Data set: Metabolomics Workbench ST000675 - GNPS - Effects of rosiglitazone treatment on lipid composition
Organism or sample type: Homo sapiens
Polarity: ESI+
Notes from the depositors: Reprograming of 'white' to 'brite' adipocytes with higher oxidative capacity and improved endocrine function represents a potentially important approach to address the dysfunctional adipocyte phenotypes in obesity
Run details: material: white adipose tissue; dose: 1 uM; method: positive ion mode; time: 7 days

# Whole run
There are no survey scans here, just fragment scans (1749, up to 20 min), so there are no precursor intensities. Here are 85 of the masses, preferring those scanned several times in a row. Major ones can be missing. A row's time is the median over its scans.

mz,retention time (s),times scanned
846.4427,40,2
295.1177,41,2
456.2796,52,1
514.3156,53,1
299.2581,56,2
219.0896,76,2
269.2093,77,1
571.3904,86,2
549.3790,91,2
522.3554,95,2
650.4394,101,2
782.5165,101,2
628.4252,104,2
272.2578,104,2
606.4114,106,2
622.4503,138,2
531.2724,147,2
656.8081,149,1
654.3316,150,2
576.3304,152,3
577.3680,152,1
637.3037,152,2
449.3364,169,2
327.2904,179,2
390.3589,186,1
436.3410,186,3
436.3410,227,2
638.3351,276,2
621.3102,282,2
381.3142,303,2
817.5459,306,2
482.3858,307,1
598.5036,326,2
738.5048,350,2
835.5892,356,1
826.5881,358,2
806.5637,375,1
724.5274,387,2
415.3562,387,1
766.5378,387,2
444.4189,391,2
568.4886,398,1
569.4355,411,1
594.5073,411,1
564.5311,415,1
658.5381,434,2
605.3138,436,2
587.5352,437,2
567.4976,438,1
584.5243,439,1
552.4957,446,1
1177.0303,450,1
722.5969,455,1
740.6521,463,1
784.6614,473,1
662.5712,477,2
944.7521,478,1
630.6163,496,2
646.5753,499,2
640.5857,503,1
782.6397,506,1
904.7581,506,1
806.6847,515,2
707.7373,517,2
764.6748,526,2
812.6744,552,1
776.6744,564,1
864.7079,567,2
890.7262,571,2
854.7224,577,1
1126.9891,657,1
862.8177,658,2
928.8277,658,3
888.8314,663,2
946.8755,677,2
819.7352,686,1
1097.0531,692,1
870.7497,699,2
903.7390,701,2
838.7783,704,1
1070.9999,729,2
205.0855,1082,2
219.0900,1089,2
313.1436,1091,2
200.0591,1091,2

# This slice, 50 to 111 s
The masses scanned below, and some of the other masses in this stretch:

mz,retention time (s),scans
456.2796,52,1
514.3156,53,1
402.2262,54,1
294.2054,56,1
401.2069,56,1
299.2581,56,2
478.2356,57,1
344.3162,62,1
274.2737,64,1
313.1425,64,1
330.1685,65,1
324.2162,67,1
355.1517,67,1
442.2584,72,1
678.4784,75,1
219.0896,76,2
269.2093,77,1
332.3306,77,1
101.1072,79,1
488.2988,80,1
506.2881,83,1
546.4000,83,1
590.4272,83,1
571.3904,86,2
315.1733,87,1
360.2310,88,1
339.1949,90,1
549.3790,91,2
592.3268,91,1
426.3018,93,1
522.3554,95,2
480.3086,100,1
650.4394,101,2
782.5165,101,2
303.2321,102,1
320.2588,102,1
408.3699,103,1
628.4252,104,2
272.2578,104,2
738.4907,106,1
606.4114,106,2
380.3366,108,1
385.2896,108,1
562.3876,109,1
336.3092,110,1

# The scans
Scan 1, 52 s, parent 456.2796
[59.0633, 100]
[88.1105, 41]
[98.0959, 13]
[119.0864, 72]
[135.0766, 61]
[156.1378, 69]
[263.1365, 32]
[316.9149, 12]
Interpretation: By mass alone: 119.0864 C9H11+, 98.0959 C6H12N+. No confident formula. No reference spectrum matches.

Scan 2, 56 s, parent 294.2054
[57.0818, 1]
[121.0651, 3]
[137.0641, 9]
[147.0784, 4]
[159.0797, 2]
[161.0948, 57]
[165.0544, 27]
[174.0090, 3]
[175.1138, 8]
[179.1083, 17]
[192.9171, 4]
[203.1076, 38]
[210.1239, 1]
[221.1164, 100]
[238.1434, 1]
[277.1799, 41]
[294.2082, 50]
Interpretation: The ion is best explained as C17H28NO3+.
Assigned peaks:
- 165.0544 C9H9O3+
- 221.1164 C13H17O3+ (loss of C4H11N)
- 277.1799 C17H25O3+ (loss of NH3)
- 294.2082 precursor

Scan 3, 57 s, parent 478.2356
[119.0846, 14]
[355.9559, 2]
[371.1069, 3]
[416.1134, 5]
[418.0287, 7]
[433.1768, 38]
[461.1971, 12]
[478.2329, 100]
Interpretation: Ranked ion formulas (unconfirmed): C32H32NO3+ 0.24. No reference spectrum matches.

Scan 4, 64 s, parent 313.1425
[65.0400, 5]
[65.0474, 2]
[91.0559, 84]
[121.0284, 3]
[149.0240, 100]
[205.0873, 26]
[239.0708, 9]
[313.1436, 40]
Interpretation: Likely Benzyl butyl phthalate, CCCCOC(=O)c1ccccc1C(=O)OCc1ccccc1 or a close isomer (C19H20O4, [M+H]+). Confidence 0.81. Likely class: Benzene and substituted derivatives.
Assigned peaks:
- 149.0240 C8H5O3+
- 205.0873 C12H13O3+
- 239.0708 C15H11O3+ (loss of C4H10O)
- 313.1436 precursor
Candidates for C19H20O4 [M+H]+, with the chance of each:
- 45% Benzyl butyl phthalate, CCCCOC(=O)c1ccccc1C(=O)OCc1ccccc1
- 55% not listed

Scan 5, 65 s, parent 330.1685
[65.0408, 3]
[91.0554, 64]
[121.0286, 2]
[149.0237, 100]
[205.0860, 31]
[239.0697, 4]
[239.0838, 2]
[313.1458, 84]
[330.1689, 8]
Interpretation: Appears at about the same time as scan 4, and together they fit one molecule, C19H20O4, as [M+H]+ there and [M+NH4]+ here. So this ion is probably C19H24NO4+.

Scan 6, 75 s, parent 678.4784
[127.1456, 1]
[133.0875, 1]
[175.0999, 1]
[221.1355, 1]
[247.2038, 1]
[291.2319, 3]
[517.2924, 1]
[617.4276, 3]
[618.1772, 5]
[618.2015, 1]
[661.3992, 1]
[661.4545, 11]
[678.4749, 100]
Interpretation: Ion C35H68NO11+, likely [M+NH4]+ of C35H64O11; structure open. Confidence 0.90.
Assigned peaks:
- 247.2038 C17H27O+
- 291.2319 C19H31O2+
- 617.4276 C33H61O10+ (loss of C2H7NO)
- 661.4545 C35H65O11+ (loss of NH3)
- 678.4749 precursor
Candidates for C35H64O11 [M+NH4]+, with the chance of each:
- 42% CCCCCCCCCc1ccc(OCCOCCOCCOCCOCCOCCOCCOCCOCCOCCO)cc1
- 10% CCCCCCCCCc1ccccc1OCCOCCOCCOCCOCCOCCOCCOCCOCCOCCO
- 6% CCCCCCC(C)(C)c1ccc(OCCOCCOCCOCCOCCOCCOCCOCCOCCOCCO)cc1
- 5% CCC(C)CCC(CC)c1ccc(OCCOCCOCCOCCOCCOCCOCCOCCOCCOCCO)cc1
- 4% CC(C)CCCCCCc1ccc(OCCOCCOCCOCCOCCOCCOCCOCCOCCOCCO)cc1
- 33% not listed

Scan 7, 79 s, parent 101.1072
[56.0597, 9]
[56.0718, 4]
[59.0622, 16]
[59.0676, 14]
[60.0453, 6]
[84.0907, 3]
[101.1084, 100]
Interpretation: Ion formula probably C5H13N2+. A better scan would help confirm this.

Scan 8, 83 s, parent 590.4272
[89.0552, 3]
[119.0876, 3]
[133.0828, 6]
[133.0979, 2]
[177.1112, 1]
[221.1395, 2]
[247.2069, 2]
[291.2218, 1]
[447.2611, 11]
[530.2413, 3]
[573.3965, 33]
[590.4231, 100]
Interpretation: Ion C31H60NO9+, likely [M+NH4]+ of C31H56O9; structure open. A better scan would help confirm this. Confidence 0.73.
Assigned peaks:
- 247.2069 C17H27O+
- 447.2611 C22H39O9+
- 573.3965 C31H57O9+ (loss of NH3)
- 590.4231 precursor
Candidates for C31H56O9 [M+NH4]+, with the chance of each:
- 31% CCCCCCCCCc1ccc(OCCOCCOCCOCCOCCOCCOCCOCCO)cc1
- 8% CCCCCCC(C)(C)c1ccc(OCCOCCOCCOCCOCCOCCOCCOCCO)cc1
- 3% CCCCC(CCCC)c1ccc(OCCOCCOCCOCCOCCOCCOCCOCCO)cc1
- 3% CCC(C)CCC(CC)c1ccc(OCCOCCOCCOCCOCCOCCOCCOCCO)cc1
- 55% not listed

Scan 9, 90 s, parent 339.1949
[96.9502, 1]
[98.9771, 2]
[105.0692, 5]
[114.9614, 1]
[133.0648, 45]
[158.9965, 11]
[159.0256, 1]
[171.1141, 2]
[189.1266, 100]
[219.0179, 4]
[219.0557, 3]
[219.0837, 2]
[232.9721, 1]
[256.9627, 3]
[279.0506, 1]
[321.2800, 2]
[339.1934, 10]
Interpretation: Ranked ion formulas (unconfirmed): C22H27O3+ 0.87. If C22H27O3+: assigned ions: 189.1266 C13H17O+, 133.0648 C9H9O+, 105.0692 C8H9+. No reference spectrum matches.

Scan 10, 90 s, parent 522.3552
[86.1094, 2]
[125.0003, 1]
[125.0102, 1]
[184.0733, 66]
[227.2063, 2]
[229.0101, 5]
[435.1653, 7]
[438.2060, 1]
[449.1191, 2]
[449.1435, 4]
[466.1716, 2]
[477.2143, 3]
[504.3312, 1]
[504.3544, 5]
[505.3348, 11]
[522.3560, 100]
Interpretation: Ion formula C26H53NO7P+; adduct and structure open. Confidence 0.97. Likely class: Glycerophospholipids.
Assigned peaks:
- 184.0733 C5H15NO4P+
- 522.3560 precursor

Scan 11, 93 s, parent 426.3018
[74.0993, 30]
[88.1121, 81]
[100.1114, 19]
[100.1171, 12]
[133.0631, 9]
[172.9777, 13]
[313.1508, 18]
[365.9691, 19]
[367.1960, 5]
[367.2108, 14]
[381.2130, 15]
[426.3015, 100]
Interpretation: By mass alone: 100.1114 C6H14N+, 88.1121 C5H14N+. No confident formula. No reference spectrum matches.

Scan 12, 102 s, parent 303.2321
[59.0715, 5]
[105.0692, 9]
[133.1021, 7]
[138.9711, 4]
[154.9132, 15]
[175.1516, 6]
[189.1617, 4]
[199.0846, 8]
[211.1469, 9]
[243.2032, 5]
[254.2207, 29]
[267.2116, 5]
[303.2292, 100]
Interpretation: Precursor loses 2 H2O to 267.2116. By mass alone: 133.1021 C10H13+, 105.0692 C8H9+. No confident formula. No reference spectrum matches.

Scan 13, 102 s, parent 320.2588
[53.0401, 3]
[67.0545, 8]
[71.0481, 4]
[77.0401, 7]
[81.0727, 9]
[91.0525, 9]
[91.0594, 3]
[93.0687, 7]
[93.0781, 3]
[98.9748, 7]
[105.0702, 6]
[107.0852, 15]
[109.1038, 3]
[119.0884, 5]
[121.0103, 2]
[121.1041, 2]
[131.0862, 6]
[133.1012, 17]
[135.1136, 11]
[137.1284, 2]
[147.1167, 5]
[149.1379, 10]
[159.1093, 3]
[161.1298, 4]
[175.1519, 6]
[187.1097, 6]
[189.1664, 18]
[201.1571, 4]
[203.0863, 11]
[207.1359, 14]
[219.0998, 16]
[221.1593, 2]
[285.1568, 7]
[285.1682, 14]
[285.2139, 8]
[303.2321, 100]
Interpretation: Ion formula probably C20H34NO2+. Confidence 0.87.
Assigned peaks:
- 67.0545 C5H7+
- 93.0687 C7H9+
- 105.0702 C8H9+
- 107.0852 C8H11+
- 131.0862 C10H11+
- 133.1012 C10H13+
- 147.1167 C11H15+
- 303.2321 C20H31O2+ (loss of NH3)

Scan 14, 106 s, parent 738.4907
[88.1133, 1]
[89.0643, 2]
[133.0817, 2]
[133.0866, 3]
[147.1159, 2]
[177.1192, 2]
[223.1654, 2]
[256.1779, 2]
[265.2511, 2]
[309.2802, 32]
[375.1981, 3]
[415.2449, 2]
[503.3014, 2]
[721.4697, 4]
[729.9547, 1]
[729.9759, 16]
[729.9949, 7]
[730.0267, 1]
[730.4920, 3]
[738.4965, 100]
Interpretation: Precursor loses NH3 to 721.4697. By mass alone: 133.0866 C6H13O3+. No confident formula. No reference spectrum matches.

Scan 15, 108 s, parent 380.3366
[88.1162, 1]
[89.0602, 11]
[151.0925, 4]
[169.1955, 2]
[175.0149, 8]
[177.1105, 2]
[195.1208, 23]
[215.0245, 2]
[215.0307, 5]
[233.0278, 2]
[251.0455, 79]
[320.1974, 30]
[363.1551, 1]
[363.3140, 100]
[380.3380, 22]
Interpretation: Ion formula probably C20H46NO5+. A better scan would help confirm this.

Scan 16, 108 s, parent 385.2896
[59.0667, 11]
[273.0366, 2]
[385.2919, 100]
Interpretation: Ion formula probably C20H42NaO5+. This ion alone may not settle the call.

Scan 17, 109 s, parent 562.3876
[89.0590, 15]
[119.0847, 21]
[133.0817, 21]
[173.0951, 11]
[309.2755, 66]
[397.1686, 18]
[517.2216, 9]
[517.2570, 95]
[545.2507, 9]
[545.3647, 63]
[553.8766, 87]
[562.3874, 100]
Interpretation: Precursor loses NH3 to 545.3647. By mass alone: 89.0590 C4H9O2+. No confident formula. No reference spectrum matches.

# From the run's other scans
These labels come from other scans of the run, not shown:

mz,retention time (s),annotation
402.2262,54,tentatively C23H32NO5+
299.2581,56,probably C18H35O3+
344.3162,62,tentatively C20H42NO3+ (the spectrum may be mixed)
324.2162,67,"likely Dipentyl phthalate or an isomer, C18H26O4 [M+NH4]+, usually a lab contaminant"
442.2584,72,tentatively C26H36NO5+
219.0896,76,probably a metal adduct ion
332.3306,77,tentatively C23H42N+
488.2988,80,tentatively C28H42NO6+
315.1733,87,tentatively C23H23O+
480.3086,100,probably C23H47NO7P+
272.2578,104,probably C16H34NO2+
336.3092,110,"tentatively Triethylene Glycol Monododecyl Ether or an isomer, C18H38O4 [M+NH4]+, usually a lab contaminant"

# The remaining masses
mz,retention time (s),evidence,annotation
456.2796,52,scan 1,no label
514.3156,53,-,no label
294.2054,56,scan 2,C17H28NO3+
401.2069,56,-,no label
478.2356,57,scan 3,no label
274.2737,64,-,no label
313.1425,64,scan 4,"likely Benzyl butyl phthalate or an isomer, C19H20O4 [M+H]+, usually a lab contaminant"
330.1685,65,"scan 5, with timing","probably [M+NH4]+ of the molecule that gives 313.1425 (likely Benzyl butyl phthalate or an isomer), usually a lab contaminant"
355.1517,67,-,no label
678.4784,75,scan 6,"probably C35H64O11 [M+NH4]+, in a PEG-type series, so probably a contaminant"
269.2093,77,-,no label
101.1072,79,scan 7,tentatively C5H13N2+
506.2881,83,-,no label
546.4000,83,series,"probably an ethoxylated polymer, one of a series with steps of C2H4O"
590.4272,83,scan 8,"probably C31H56O9 [M+NH4]+, in a PEG-type series, so probably a contaminant"
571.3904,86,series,"probably an ethoxylated polymer, one of a series with steps of C2H4O"
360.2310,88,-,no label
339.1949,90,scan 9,no label
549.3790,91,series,"probably an ethoxylated polymer, one of a series with steps of C2H4O"
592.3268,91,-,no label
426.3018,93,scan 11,no label
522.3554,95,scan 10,C26H53NO7P+
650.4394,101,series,"probably an ethoxylated polymer, one of a series with steps of C2H4O"
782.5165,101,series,"probably an ethoxylated polymer, one of a series with steps of C2H4O"
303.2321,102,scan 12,no label
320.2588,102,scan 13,tentatively C20H34NO2+
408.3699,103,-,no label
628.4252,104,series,"probably an ethoxylated polymer, one of a series with steps of C2H4O"
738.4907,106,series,"probably an ethoxylated polymer, one of a series with steps of C2H4O"
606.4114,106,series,"probably an ethoxylated polymer, one of a series with steps of C2H4O"
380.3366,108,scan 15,"tentatively C20H46NO5+, in a PEG-type series, so probably a contaminant"
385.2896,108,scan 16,tentatively C20H42NaO5+
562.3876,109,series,"probably an ethoxylated polymer, one of a series with steps of C2H4O"

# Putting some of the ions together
- At 64 s, 2 masses probably come from one molecule, likely Benzyl butyl phthalate or an isomer (C19H20O4), usually a lab contaminant: 313.1425 [M+H]+ and 330.1685 [M+NH4]+.